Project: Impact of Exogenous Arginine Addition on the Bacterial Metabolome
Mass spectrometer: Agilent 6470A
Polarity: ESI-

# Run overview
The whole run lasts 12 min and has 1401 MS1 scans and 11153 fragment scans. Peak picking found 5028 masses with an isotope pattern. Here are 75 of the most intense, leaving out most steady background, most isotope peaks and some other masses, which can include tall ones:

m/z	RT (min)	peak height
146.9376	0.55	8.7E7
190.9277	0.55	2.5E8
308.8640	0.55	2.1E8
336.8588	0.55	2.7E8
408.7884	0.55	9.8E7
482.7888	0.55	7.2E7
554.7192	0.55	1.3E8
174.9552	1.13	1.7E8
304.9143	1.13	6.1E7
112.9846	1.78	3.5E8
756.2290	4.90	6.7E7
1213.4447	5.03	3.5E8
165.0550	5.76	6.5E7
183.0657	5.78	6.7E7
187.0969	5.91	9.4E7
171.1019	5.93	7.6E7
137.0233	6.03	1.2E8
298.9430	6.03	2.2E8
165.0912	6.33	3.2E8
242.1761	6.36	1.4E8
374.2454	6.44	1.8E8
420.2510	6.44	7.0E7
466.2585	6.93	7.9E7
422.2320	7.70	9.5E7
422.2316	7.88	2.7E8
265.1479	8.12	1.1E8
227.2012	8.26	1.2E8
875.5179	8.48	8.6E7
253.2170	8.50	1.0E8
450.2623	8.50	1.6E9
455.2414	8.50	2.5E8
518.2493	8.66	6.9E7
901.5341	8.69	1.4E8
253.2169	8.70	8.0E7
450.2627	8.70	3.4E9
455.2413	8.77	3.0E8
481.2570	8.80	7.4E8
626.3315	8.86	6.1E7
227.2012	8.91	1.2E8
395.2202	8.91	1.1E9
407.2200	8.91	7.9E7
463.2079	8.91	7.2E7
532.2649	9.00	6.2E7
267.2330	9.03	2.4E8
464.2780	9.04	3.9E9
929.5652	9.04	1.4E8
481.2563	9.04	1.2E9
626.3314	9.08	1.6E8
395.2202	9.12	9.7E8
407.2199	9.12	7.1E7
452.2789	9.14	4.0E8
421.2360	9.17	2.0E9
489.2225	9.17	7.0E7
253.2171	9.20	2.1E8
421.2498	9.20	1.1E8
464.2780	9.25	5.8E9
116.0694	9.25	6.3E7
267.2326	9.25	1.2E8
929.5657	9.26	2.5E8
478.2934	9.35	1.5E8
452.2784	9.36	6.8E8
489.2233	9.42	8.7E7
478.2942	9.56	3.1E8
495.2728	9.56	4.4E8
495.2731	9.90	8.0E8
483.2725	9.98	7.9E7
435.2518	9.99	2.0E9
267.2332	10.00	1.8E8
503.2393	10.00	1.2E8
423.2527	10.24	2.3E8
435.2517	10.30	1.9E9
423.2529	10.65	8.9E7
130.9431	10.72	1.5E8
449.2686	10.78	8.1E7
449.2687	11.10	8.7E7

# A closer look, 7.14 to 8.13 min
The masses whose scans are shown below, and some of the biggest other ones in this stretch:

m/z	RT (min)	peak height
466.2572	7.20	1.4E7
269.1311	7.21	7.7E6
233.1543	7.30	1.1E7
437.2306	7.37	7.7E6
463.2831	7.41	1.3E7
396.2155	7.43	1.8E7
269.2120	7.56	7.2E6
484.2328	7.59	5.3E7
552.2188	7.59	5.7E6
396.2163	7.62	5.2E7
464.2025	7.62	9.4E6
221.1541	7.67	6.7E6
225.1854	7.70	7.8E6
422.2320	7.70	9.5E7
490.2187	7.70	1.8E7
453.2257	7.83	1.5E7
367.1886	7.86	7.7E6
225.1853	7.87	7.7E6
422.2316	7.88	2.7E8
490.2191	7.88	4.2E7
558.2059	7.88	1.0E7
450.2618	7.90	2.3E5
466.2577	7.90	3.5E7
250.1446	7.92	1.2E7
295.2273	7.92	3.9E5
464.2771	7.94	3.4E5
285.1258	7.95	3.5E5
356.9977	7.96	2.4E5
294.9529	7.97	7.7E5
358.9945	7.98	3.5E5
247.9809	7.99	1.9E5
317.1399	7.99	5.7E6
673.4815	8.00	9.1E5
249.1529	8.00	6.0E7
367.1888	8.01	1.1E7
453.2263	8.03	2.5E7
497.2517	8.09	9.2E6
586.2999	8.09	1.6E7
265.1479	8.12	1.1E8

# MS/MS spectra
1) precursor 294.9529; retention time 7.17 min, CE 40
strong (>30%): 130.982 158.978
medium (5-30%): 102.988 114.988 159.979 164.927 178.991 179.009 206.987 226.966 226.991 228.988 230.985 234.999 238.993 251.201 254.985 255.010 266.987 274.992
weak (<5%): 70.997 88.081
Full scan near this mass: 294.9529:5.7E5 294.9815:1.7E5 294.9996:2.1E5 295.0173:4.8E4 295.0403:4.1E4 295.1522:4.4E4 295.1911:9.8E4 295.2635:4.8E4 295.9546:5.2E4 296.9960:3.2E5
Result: Likely inorganic or metal-containing ion. The spectrum may be mixed.

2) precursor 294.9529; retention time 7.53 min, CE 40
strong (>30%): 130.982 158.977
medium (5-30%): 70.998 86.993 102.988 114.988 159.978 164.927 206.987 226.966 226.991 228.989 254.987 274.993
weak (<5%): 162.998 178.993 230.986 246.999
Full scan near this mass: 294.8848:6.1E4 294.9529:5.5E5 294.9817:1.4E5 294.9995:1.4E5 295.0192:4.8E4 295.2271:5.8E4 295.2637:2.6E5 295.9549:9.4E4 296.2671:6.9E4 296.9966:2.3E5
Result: Likely inorganic or metal-containing ion. The spectrum may be mixed.

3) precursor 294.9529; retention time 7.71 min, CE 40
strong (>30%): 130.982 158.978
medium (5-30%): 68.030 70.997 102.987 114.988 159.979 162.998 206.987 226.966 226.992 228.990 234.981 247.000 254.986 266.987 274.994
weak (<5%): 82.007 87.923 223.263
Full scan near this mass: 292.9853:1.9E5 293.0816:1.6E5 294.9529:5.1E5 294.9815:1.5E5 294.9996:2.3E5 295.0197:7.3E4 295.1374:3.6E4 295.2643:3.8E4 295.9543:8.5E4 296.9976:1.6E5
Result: Likely inorganic or metal-containing ion. The spectrum may be mixed.

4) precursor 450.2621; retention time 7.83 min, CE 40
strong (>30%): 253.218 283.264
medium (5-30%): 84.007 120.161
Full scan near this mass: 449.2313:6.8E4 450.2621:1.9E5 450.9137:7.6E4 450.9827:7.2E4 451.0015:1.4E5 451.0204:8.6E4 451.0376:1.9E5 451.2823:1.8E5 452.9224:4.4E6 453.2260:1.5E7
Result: C21H41NO7P-; most likely C21H42NO7P as [M-H]-. No structure assigned. The spectrum may be mixed.
Peaks: 84.007 = C3H2NO2-; 253.218 = C16H29O2- loss of C5H12NO5P; 283.264 = C18H35O2- loss of C3H6NO5P

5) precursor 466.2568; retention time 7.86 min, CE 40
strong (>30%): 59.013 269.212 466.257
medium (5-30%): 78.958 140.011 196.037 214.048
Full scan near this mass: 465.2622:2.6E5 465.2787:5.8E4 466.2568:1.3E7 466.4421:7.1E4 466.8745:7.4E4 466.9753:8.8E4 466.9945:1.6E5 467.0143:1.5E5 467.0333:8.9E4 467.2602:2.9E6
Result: Ion formula C21H41NO8P-; adduct and structure open. Class: Glycerophospholipids.
Peaks: 59.013 = C2H3O2-; 78.958 = O3P-; 140.011 = C2H7NO4P-; 196.037 = C5H11NO5P-; 269.212 = C16H29O3- loss of C5H12NO5P; 466.257 = precursor

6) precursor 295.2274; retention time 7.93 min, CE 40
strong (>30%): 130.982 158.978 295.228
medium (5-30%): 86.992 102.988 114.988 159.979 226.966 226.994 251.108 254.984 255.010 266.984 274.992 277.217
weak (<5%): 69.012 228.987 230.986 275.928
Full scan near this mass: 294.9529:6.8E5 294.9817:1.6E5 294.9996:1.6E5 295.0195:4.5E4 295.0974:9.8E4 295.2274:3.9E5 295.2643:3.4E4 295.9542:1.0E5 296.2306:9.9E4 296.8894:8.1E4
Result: Ion formula probably C18H31O3-. Some main peaks are unassigned, so the spectrum may be mixed. The spectrum may be mixed.

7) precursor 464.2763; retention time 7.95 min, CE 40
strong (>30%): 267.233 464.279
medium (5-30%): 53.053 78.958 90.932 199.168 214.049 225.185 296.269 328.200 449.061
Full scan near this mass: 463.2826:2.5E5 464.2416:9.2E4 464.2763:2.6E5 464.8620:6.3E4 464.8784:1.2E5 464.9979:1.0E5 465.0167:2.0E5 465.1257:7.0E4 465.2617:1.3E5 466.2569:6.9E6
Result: C22H43NO7P-; most likely C22H44NO7P as [M-H]-. No structure assigned. Class: Glycerophospholipids.
Peaks: 78.958 = O3P-; 199.168 = C12H23O2-; 225.185 = C14H25O2-; 267.233 = C17H31O2- loss of C5H12NO5P; 464.279 = precursor

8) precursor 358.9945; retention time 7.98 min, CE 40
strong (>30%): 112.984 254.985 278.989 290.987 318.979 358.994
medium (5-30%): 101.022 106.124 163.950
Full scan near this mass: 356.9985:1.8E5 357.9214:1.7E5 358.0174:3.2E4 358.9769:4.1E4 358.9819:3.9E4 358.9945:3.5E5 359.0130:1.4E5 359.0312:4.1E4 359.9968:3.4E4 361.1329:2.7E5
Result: Likely inorganic or metal-containing ion.

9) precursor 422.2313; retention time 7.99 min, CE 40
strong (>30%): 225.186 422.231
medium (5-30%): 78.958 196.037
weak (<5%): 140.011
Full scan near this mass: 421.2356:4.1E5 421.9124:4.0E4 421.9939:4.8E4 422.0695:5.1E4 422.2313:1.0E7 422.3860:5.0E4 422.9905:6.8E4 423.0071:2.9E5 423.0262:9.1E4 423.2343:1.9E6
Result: Level 3: LPE 14:1 | C19H38NO7P | [M-H]-. Double-bond position and branching are not determined.
Peaks: 78.958 = O3P-; 140.011 = C2H7NO4P-; 196.037 = C5H11NO5P-; 225.186 = C14H25O2- loss of C5H12NO5P; 422.231 = precursor

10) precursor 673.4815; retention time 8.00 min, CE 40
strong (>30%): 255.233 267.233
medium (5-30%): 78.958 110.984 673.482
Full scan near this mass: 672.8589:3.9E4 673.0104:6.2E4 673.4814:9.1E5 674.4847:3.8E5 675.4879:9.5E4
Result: C37H70O8P-; most likely C37H71O8P as [M-H]-. No structure assigned. Class: Glycerophospholipids.
Peaks: 78.958 = O3P-; 110.984 = CH4O4P-; 255.233 = C16H31O2-; 267.233 = C17H31O2-; 673.482 = precursor
Ranked candidates for C37H71O8P [M-H]-: CCCCCCCC=CCCCCCCCC(=O)OC(COC(=O)CCCCCCCCCCCCCCC)COP(=O)(O)OC 0.16; none of these 0.84

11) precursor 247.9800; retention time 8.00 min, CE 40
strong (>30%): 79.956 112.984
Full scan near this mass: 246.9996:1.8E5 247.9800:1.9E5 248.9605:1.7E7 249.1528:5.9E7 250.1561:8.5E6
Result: Likely inorganic or metal-containing ion.

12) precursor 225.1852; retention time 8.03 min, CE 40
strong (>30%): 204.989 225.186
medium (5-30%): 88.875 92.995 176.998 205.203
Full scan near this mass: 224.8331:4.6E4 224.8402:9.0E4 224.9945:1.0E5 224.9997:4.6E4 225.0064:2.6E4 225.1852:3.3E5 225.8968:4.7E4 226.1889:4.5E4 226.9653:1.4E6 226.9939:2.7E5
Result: Elutes with scan 9, which has this ion among its fragments, so it may be a piece broken off in the ion source. Going by this scan only: Ion formula probably C14H25O2-. A better scan would help confirm this. The spectrum may be mixed.

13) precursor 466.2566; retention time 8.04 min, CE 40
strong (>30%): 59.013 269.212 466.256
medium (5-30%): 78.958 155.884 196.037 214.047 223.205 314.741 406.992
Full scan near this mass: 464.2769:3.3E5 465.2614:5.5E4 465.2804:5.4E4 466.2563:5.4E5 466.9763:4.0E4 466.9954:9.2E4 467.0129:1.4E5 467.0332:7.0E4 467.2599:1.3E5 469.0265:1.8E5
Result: A weak lead: PE 16:0, C21H42NO8P, [M-H]-.
Peaks: 59.013 = C2H3O2-; 78.958 = O3P-; 196.037 = C5H11NO5P-; 214.047 = C5H13NO6P-; 223.205 = C15H27O-; 269.212 = C16H29O3- loss of C5H12NO5P; 466.256 = precursor

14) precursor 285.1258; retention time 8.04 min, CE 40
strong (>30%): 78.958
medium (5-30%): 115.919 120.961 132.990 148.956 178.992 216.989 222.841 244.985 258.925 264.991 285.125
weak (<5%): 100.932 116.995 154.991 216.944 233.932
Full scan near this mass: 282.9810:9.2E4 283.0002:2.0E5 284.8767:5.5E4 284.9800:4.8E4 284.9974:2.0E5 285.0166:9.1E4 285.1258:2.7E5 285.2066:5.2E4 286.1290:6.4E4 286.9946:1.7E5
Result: Ion formula probably C14H22O4P-. The spectrum may be mixed.
Peaks: 78.958 = O3P-; 154.991 = C6H4O3P- loss of C8H18O; 285.125 = precursor
Ranked candidates for C14H23O4P [M-H]-: (4-octylphenyl) dihydrogen phosphate, CCCCCCCCc1ccc(OP(=O)(O)O)cc1 0.07; (2,4-ditert-butylphenyl) dihydrogen phosphate, CC(C)(C)c1ccc(OP(=O)(O)O)c(C(C)(C)C)c1 0.06; (3,5-ditert-butylphenyl) dihydrogen phosphate, CC(C)(C)c1cc(OP(=O)(O)O)cc(C(C)(C)C)c1 0.03; none of these 0.84

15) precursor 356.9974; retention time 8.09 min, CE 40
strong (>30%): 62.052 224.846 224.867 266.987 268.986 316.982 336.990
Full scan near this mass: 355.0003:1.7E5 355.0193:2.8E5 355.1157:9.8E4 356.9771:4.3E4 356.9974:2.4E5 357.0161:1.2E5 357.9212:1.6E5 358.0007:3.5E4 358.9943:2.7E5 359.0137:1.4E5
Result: Likely inorganic or metal-containing ion.

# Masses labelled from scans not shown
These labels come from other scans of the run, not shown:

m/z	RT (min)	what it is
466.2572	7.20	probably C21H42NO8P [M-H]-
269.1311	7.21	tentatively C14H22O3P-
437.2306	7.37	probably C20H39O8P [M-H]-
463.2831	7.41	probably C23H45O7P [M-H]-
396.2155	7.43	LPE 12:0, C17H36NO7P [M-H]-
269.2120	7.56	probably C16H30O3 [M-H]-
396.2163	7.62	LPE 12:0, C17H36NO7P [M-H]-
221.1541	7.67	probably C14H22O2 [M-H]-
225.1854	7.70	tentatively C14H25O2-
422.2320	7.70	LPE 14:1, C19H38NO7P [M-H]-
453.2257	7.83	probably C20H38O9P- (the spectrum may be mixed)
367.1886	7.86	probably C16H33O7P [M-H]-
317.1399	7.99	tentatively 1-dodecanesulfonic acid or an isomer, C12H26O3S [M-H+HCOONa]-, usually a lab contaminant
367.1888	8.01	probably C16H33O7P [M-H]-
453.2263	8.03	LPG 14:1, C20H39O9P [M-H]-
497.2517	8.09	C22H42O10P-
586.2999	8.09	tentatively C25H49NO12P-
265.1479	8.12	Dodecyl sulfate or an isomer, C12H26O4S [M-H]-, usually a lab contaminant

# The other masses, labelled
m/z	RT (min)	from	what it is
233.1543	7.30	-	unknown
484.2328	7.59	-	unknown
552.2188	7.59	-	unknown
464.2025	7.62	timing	probably [M-H+HCOONa]- of the molecule that gives 396.2163 (LPE 12:0)
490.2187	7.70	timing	probably [M-H+HCOONa]- of the molecule that gives 422.2320 (LPE 14:1)
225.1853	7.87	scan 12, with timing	C14H25O2-, probably an in-source fragment of the molecule that gives 422.2316 (LPE 14:1)
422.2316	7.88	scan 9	LPE 14:1, C19H38NO7P [M-H]-
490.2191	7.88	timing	probably [M-H+HCOONa]- of the molecule that gives 422.2316 (LPE 14:1)
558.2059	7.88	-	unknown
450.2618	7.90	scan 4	probably C21H42NO7P [M-H]- (the spectrum may be mixed)
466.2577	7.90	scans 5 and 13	tentatively PE 16:0, C21H42NO8P [M-H]-
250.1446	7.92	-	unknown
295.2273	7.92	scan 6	tentatively C18H31O3- (the spectrum may be mixed)
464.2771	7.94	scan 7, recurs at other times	probably C22H44NO7P [M-H]- (perhaps background, or a peak's tail)
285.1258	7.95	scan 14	tentatively C14H22O4P- (the spectrum may be mixed)
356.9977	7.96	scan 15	probably an inorganic or metal-containing ion
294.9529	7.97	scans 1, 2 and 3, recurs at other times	probably an inorganic or metal-containing ion (perhaps background, or a peak's tail)
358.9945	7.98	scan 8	probably an inorganic or metal-containing ion
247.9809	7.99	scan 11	probably an inorganic or metal-containing ion
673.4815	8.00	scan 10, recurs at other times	probably C37H71O8P [M-H]- (perhaps background, or a peak's tail)
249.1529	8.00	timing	probably [M-H]- of the molecule that gives 317.1399 (tentatively 1-dodecanesulfonic acid or an isomer), usually a lab contaminant

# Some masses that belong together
- At 7.62 min, 2 masses probably come from one molecule, LPE 12:0 (C17H36NO7P): 396.2163 [M-H]- and 464.2025 [M-H+HCOONa]-.
- At 7.70 min, 2 masses probably come from one molecule, LPE 14:1 (C19H38NO7P): 422.2320 [M-H]- and 490.2187 [M-H+HCOONa]-.
- At 7.88 min, 3 masses probably come from one molecule, LPE 14:1 (C19H38NO7P): 422.2316 [M-H]-, 490.2191 [M-H+HCOONa]- and 225.1853 fragment.
- At 7.99 min, 2 masses probably come from one molecule, tentatively 1-dodecanesulfonic acid or an isomer (C12H26O3S), usually a lab contaminant: 317.1399 [M-H+HCOONa]- and 249.1529 [M-H]-.